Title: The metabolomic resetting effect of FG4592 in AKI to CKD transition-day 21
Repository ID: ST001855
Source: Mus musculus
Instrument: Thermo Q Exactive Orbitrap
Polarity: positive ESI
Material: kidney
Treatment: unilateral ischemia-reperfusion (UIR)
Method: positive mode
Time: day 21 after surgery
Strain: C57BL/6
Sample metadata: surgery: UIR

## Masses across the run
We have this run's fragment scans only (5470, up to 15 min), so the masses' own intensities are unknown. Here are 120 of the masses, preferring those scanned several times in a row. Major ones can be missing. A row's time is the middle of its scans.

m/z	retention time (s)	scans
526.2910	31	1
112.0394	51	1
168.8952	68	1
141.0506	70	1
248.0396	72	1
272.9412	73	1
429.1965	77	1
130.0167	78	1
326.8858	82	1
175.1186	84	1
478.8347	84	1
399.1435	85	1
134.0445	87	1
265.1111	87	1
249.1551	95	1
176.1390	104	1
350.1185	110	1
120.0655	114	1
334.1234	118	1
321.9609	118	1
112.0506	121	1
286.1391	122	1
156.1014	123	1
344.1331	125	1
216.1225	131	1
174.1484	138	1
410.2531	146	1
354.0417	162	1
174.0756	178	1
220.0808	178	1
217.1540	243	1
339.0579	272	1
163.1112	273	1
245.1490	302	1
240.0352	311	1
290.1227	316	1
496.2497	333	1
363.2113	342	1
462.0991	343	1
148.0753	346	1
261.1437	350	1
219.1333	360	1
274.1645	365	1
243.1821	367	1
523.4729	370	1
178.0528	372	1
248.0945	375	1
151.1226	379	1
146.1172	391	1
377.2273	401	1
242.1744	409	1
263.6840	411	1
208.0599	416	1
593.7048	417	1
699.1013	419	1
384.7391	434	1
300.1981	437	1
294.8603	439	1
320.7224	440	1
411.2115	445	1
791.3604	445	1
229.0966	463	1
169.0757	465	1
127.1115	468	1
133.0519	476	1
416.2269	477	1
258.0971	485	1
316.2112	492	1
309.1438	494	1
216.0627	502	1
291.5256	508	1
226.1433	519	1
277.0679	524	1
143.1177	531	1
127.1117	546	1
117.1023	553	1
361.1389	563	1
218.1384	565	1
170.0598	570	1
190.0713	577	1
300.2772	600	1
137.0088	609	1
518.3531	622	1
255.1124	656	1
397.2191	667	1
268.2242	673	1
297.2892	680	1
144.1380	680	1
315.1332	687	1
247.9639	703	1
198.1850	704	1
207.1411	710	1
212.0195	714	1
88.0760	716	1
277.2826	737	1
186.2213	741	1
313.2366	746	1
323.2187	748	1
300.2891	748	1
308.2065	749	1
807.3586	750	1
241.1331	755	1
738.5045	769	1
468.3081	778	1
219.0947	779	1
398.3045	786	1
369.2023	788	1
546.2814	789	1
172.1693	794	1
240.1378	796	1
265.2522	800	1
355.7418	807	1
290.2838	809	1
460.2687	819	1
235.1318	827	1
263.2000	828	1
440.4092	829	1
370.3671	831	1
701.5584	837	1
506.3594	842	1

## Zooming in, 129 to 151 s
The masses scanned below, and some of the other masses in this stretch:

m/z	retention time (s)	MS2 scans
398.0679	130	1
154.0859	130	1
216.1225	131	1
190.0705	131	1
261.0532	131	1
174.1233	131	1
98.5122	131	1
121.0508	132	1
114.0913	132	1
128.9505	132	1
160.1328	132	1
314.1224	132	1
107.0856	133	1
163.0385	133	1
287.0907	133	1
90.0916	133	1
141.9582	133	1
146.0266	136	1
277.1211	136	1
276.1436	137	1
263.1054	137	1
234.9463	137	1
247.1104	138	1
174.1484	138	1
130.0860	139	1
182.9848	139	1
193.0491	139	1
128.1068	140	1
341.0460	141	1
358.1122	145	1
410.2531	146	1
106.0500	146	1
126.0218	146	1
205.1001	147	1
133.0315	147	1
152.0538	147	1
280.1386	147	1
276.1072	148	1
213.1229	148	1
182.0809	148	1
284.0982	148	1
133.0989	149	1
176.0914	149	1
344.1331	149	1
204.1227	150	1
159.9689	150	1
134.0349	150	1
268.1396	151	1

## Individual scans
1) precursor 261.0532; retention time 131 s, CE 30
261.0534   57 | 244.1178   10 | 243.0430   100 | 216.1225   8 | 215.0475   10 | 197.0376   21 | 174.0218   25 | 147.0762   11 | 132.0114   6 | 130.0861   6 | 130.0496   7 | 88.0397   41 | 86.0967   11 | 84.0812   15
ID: Assigned product ions: 243.0430 C9H11N2O4S+, 197.0376 C8H9N2O2S+, 174.0218 C6H8NO3S+, 147.0762 C5H11N2O3+, 88.0397 C3H6NO2+, 84.0812 C5H10N+. Composition C9H13N2O5S+; not identified further. Estimated probability 1.00. Class: Carboxylic acids and derivatives.

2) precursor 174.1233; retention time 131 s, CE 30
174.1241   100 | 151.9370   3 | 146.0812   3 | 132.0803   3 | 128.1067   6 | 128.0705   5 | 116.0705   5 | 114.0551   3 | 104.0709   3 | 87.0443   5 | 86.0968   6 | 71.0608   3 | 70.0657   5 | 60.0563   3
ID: Assigned product ions: 116.0705 C5H10NO2+, 86.0968 C5H12N+, 70.0657 C4H8N+. Ion formula probably C7H16N3O2+. Estimated probability 0.77.

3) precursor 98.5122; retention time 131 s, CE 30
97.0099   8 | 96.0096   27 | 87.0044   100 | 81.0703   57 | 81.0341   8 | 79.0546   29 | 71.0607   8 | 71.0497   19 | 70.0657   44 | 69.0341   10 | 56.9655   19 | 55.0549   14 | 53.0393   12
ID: No confident match or formula. The spectrum may be mixed.

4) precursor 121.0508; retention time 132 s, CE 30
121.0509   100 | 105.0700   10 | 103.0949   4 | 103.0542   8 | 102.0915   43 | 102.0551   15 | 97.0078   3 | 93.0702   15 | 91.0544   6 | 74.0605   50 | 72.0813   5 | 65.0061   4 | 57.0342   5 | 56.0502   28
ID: Ion formula probably C5H5N4+. The call may need more than this one scan. The spectrum may be mixed.

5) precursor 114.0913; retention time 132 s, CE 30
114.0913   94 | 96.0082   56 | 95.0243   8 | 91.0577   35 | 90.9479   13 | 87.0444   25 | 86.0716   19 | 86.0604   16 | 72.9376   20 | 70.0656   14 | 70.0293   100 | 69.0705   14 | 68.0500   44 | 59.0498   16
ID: Neutral losses: C2H6O to 68.0500. Peaks explained: 86.0604 C4H8NO+, 70.0293 C3H4NO+, 68.0500 C4H6N+. C6H12NO+; most likely C6H11NO as [M+H]+. No structure assigned. Estimated probability 0.76. The spectrum may be mixed.
Ranked candidates for C6H11NO [M+H]+:
- 0.36 Caprolactam, OC1=NCCCCC1
- 0.04 2-hydroxyhexanenitrile, CCCCC(O)C#N
- 0.60 something else

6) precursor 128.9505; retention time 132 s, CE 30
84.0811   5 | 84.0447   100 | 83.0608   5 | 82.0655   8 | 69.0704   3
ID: No annotation. The spectrum may be mixed.

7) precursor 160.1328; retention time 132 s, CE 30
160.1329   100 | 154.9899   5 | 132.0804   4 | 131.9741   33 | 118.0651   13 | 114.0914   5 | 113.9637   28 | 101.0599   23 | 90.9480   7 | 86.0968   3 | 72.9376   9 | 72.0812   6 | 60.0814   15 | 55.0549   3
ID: Neutral losses: C2H6O to 114.0914, C3H9N to 101.0599. Ion formula probably C8H18NO2+.

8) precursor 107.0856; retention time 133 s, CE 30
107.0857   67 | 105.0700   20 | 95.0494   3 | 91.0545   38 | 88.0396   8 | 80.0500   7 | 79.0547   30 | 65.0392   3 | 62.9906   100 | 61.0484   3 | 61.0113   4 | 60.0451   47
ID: Fragment formulas: 91.0545 C7H7+, 79.0547 C6H7+. Composition C8H11+; not identified further. The spectrum may be mixed.

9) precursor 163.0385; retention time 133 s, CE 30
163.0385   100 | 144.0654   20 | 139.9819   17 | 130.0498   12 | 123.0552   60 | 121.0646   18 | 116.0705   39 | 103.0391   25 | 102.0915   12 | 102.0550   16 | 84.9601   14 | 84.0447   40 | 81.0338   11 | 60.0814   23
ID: Composition C9H7O3+; not identified further. This ion alone may not settle the call. The spectrum may be mixed.

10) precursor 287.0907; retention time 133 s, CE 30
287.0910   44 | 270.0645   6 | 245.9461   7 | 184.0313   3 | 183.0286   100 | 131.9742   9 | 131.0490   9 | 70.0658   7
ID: Low-mass fragments fit 70.0658 C4H8N+. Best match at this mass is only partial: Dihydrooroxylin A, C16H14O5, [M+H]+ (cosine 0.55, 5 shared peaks).

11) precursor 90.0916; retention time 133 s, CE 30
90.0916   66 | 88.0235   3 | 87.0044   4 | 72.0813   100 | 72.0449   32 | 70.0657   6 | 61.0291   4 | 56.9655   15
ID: Neutral losses: H2O to 72.0813. Tentatively Dimethylethanolamine, CN(C)CCO (C4H11NO, [M+H]+). Estimated probability 0.56. The spectrum may be mixed.
Ranked candidates for C4H11NO [M+H]+:
- 0.56 Dimethylethanolamine, CN(C)CCO
- 0.44 something else

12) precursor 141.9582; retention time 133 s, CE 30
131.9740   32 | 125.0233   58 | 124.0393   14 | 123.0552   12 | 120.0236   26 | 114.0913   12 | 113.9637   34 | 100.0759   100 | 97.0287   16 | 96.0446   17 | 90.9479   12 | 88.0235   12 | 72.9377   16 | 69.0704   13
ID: Neutral losses: CO to 113.9637. The spectrum may be mixed.

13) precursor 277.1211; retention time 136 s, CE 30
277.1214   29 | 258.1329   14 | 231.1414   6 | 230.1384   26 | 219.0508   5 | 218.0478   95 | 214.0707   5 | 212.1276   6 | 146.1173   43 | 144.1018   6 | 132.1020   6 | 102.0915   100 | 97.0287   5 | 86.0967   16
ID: Neutral losses: C3H9N to 218.0478. Formula candidates: C11H21N2O4S+ 0.66. The first would be C11H20N2O4S as [M+H]+. Under C11H21N2O4S+: assigned product ions: 230.1384 C11H20NO4+, 218.0478 C8H12NO4S+, 146.1173 C7H16NO2+, 102.0915 C5H12NO+.

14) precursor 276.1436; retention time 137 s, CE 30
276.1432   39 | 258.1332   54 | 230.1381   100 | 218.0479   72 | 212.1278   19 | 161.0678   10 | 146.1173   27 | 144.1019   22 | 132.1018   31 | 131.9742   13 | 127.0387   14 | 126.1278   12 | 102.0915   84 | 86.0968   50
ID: Assigned ions: 258.1332 C12H20NO5+, 230.1381 C11H20NO4+, 102.0915 C5H12NO+, 86.0968 C5H12N+. Composition C12H22NO6+; not identified further. Estimated probability 1.00. Class: Carboxylic acids and derivatives.

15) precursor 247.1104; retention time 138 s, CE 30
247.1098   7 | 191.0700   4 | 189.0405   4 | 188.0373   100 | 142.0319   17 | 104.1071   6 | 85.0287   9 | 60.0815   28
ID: Ion formula probably C10H19N2O3S+. Estimated probability 0.51.

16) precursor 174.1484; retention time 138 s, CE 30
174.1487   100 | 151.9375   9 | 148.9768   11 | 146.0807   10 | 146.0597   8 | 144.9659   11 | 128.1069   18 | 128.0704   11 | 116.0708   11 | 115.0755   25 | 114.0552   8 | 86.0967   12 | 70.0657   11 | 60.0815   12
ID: Fragments: 128.1069 C7H14NO+, 115.0755 C6H11O2+, 86.0967 C5H12N+, 60.0815 C3H10N+. Composition C9H20NO2+; not identified further. Estimated probability 0.99.
Ranked candidates for C9H20NO2 [M]+:
- 0.38 [(2R)-2-hydroxy-4-oxohexyl]-trimethylazanium, CCC(=O)CC(O)C[N+](C)(C)C
- 0.07 Muscarine, CC1OC(C[N+](C)(C)C)CC1O
- 0.55 something else

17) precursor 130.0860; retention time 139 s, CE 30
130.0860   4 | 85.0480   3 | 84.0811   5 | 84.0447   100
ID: Neutral losses: C2H6O to 84.0447. Assigned ions: 84.0811 C5H10N+, 84.0447 C4H6NO+. Tentatively Pipecolic acid, O=C(O)C1CCCCN1 (C6H11NO2, [M+H]+). Estimated probability 0.65. The spectrum may be mixed.
Ranked candidates for C6H11NO2 [M+H]+:
- 0.65 Pipecolic acid, O=C(O)C1CCCCN1
- 0.35 something else

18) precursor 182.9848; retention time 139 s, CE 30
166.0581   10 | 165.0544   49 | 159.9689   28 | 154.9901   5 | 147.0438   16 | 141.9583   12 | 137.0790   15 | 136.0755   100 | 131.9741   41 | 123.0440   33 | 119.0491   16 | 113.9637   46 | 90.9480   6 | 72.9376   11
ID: Reads as iron adduct ion (FeC5H7N2O2+). Estimated probability 0.77.

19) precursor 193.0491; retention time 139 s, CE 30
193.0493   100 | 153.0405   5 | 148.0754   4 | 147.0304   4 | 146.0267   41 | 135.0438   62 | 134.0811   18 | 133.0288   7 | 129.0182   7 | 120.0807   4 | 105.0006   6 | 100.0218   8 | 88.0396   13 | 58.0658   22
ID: Neutral losses: C2H4O2 to 133.0288. Composition C10H9O4+; not identified further. This scan alone may not settle the call.

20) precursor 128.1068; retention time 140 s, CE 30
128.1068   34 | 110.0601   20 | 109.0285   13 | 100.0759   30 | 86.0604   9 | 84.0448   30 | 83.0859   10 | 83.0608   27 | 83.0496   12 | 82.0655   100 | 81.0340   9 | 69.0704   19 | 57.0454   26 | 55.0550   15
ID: Fragments: 100.0759 C5H10NO+, 84.0448 C4H6NO+, 83.0496 C5H7O+, 82.0655 C5H8N+, 69.0704 C5H9+, 55.0550 C4H7+. Composition C7H14NO+; not identified further. Possibly formed in the source. Estimated probability 0.97.

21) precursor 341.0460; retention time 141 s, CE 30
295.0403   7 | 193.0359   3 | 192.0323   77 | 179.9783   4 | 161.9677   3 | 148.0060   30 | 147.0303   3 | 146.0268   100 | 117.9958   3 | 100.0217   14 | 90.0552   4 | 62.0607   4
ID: Peaks explained: 192.0323 C6H10NO4S+, 146.0268 C5H8NO2S+. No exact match. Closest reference: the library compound, CC(NC(CSSCC(N)C(=O)O)C(=O)O)C(=O)O ([M+H]+ 313.0523), shifted by +27.9949 (+CO). Likely C10H16N2O7S2, observed as [M+H]+. Treat the relationship as a lead only.

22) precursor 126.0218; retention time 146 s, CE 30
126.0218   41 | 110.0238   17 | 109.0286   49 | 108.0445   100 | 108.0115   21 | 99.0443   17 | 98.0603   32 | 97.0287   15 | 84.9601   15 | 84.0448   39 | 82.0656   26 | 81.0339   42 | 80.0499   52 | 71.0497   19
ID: Ion formula probably C2H8NO3S+. Much of the strong signal is not assigned to this ion. The spectrum may be mixed.

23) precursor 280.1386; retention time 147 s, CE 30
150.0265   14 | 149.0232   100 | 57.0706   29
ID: Ion formula probably C11H22NO7+. This ion alone may not settle the call. Estimated probability 0.56. The spectrum may be mixed.

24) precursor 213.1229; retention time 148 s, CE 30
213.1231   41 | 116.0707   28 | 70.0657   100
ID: Assigned ions: 116.0707 C5H10NO2+, 70.0657 C4H8N+. Tentatively Pro-Pro, O=C(O)C1CCCN1C(=O)C1CCCN1 or a related isomer (C10H16N2O3, [M+H]+). Estimated probability 0.62.

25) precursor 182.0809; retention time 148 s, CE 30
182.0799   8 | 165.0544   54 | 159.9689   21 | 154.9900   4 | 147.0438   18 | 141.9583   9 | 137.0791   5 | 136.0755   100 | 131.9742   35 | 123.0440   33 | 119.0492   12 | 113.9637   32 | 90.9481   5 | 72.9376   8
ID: Assigned product ions: 165.0544 C9H9O3+, 147.0438 C9H7O2+, 136.0755 C8H10NO+, 123.0440 C7H7O2+. Composition C9H12NO3+; not identified further. Possibly formed in the source. Estimated probability 1.00.

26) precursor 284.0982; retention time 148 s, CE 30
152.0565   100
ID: C10H14N5O5+; most likely C10H13N5O5 as [M+H]+. No structure assigned. Estimated probability 0.96.
Ranked candidates for C10H13N5O5 [M+H]+:
- 0.13 Guanosine, Nc1nc2c(ncn2C2OC(CO)C(O)C2O)c(=O)[nH]1
- 0.05 Nc1c2ncn(C3OC(CO)C(O)C3O)c2nc[n+]1[O-]
- 0.82 something else

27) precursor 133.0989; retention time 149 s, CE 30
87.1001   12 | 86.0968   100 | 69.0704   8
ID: Low-mass fragments fit 86.0968 C5H12N+, 69.0704 C5H9+. The spectrum may be mixed.

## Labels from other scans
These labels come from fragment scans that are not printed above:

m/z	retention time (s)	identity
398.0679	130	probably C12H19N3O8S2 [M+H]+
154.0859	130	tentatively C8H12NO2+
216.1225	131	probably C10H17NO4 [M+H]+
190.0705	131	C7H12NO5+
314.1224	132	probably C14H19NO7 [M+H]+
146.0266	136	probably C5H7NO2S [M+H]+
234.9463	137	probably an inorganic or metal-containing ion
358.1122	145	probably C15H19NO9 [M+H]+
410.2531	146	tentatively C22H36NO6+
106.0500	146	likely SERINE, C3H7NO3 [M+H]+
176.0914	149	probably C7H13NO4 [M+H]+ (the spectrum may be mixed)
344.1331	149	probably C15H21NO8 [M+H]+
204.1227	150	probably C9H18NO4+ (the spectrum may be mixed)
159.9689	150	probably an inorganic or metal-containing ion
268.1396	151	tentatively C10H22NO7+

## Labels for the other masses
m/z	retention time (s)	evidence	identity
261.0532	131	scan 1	C9H13N2O5S+
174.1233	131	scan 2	tentatively C7H16N3O2+
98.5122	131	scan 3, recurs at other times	unassigned (perhaps background, or a peak's tail)
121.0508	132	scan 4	tentatively C5H5N4+ (the spectrum may be mixed)
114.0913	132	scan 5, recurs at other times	probably C6H11NO [M+H]+ (the spectrum may be mixed) (perhaps background, or a peak's tail)
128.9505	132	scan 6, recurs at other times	unassigned (perhaps background, or a peak's tail)
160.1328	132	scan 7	tentatively C8H18NO2+
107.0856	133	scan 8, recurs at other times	probably C8H11+ (the spectrum may be mixed) (perhaps background, or a peak's tail)
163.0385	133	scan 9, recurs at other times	probably C9H7O3+ (the spectrum may be mixed) (perhaps background, or a peak's tail)
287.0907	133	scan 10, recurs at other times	unassigned (perhaps background, or a peak's tail)
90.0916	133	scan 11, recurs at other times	tentatively Dimethylethanolamine, C4H11NO [M+H]+ (the spectrum may be mixed) (perhaps background, or a peak's tail)
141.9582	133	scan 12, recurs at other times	unassigned (perhaps background, or a peak's tail)
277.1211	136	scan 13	unassigned
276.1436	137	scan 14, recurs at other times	C12H22NO6+ (perhaps background, or a peak's tail)
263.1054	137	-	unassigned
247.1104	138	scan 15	tentatively C10H19N2O3S+
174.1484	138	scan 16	C9H20NO2+
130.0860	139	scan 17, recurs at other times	tentatively Pipecolic acid, C6H11NO2 [M+H]+ (the spectrum may be mixed) (perhaps background, or a peak's tail)
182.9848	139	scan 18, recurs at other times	probably an iron adduct ion (perhaps background, or a peak's tail)
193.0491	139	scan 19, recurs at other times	probably C10H9O4+ (perhaps background, or a peak's tail)
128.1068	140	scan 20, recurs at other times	C7H14NO+ (perhaps background, or a peak's tail)
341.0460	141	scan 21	probably C10H16N2O7S2 [M+H]+
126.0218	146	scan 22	tentatively C2H8NO3S+ (the spectrum may be mixed)
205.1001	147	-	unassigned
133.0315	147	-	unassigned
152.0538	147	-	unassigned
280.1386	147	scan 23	tentatively C11H22NO7+ (the spectrum may be mixed)
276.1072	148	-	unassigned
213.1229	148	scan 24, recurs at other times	tentatively Pro-Pro or an isomer, C10H16N2O3 [M+H]+ (perhaps background, or a peak's tail)
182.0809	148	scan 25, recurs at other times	C9H12NO3+ (perhaps background, or a peak's tail)
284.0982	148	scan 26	probably C10H13N5O5 [M+H]+
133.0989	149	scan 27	unassigned
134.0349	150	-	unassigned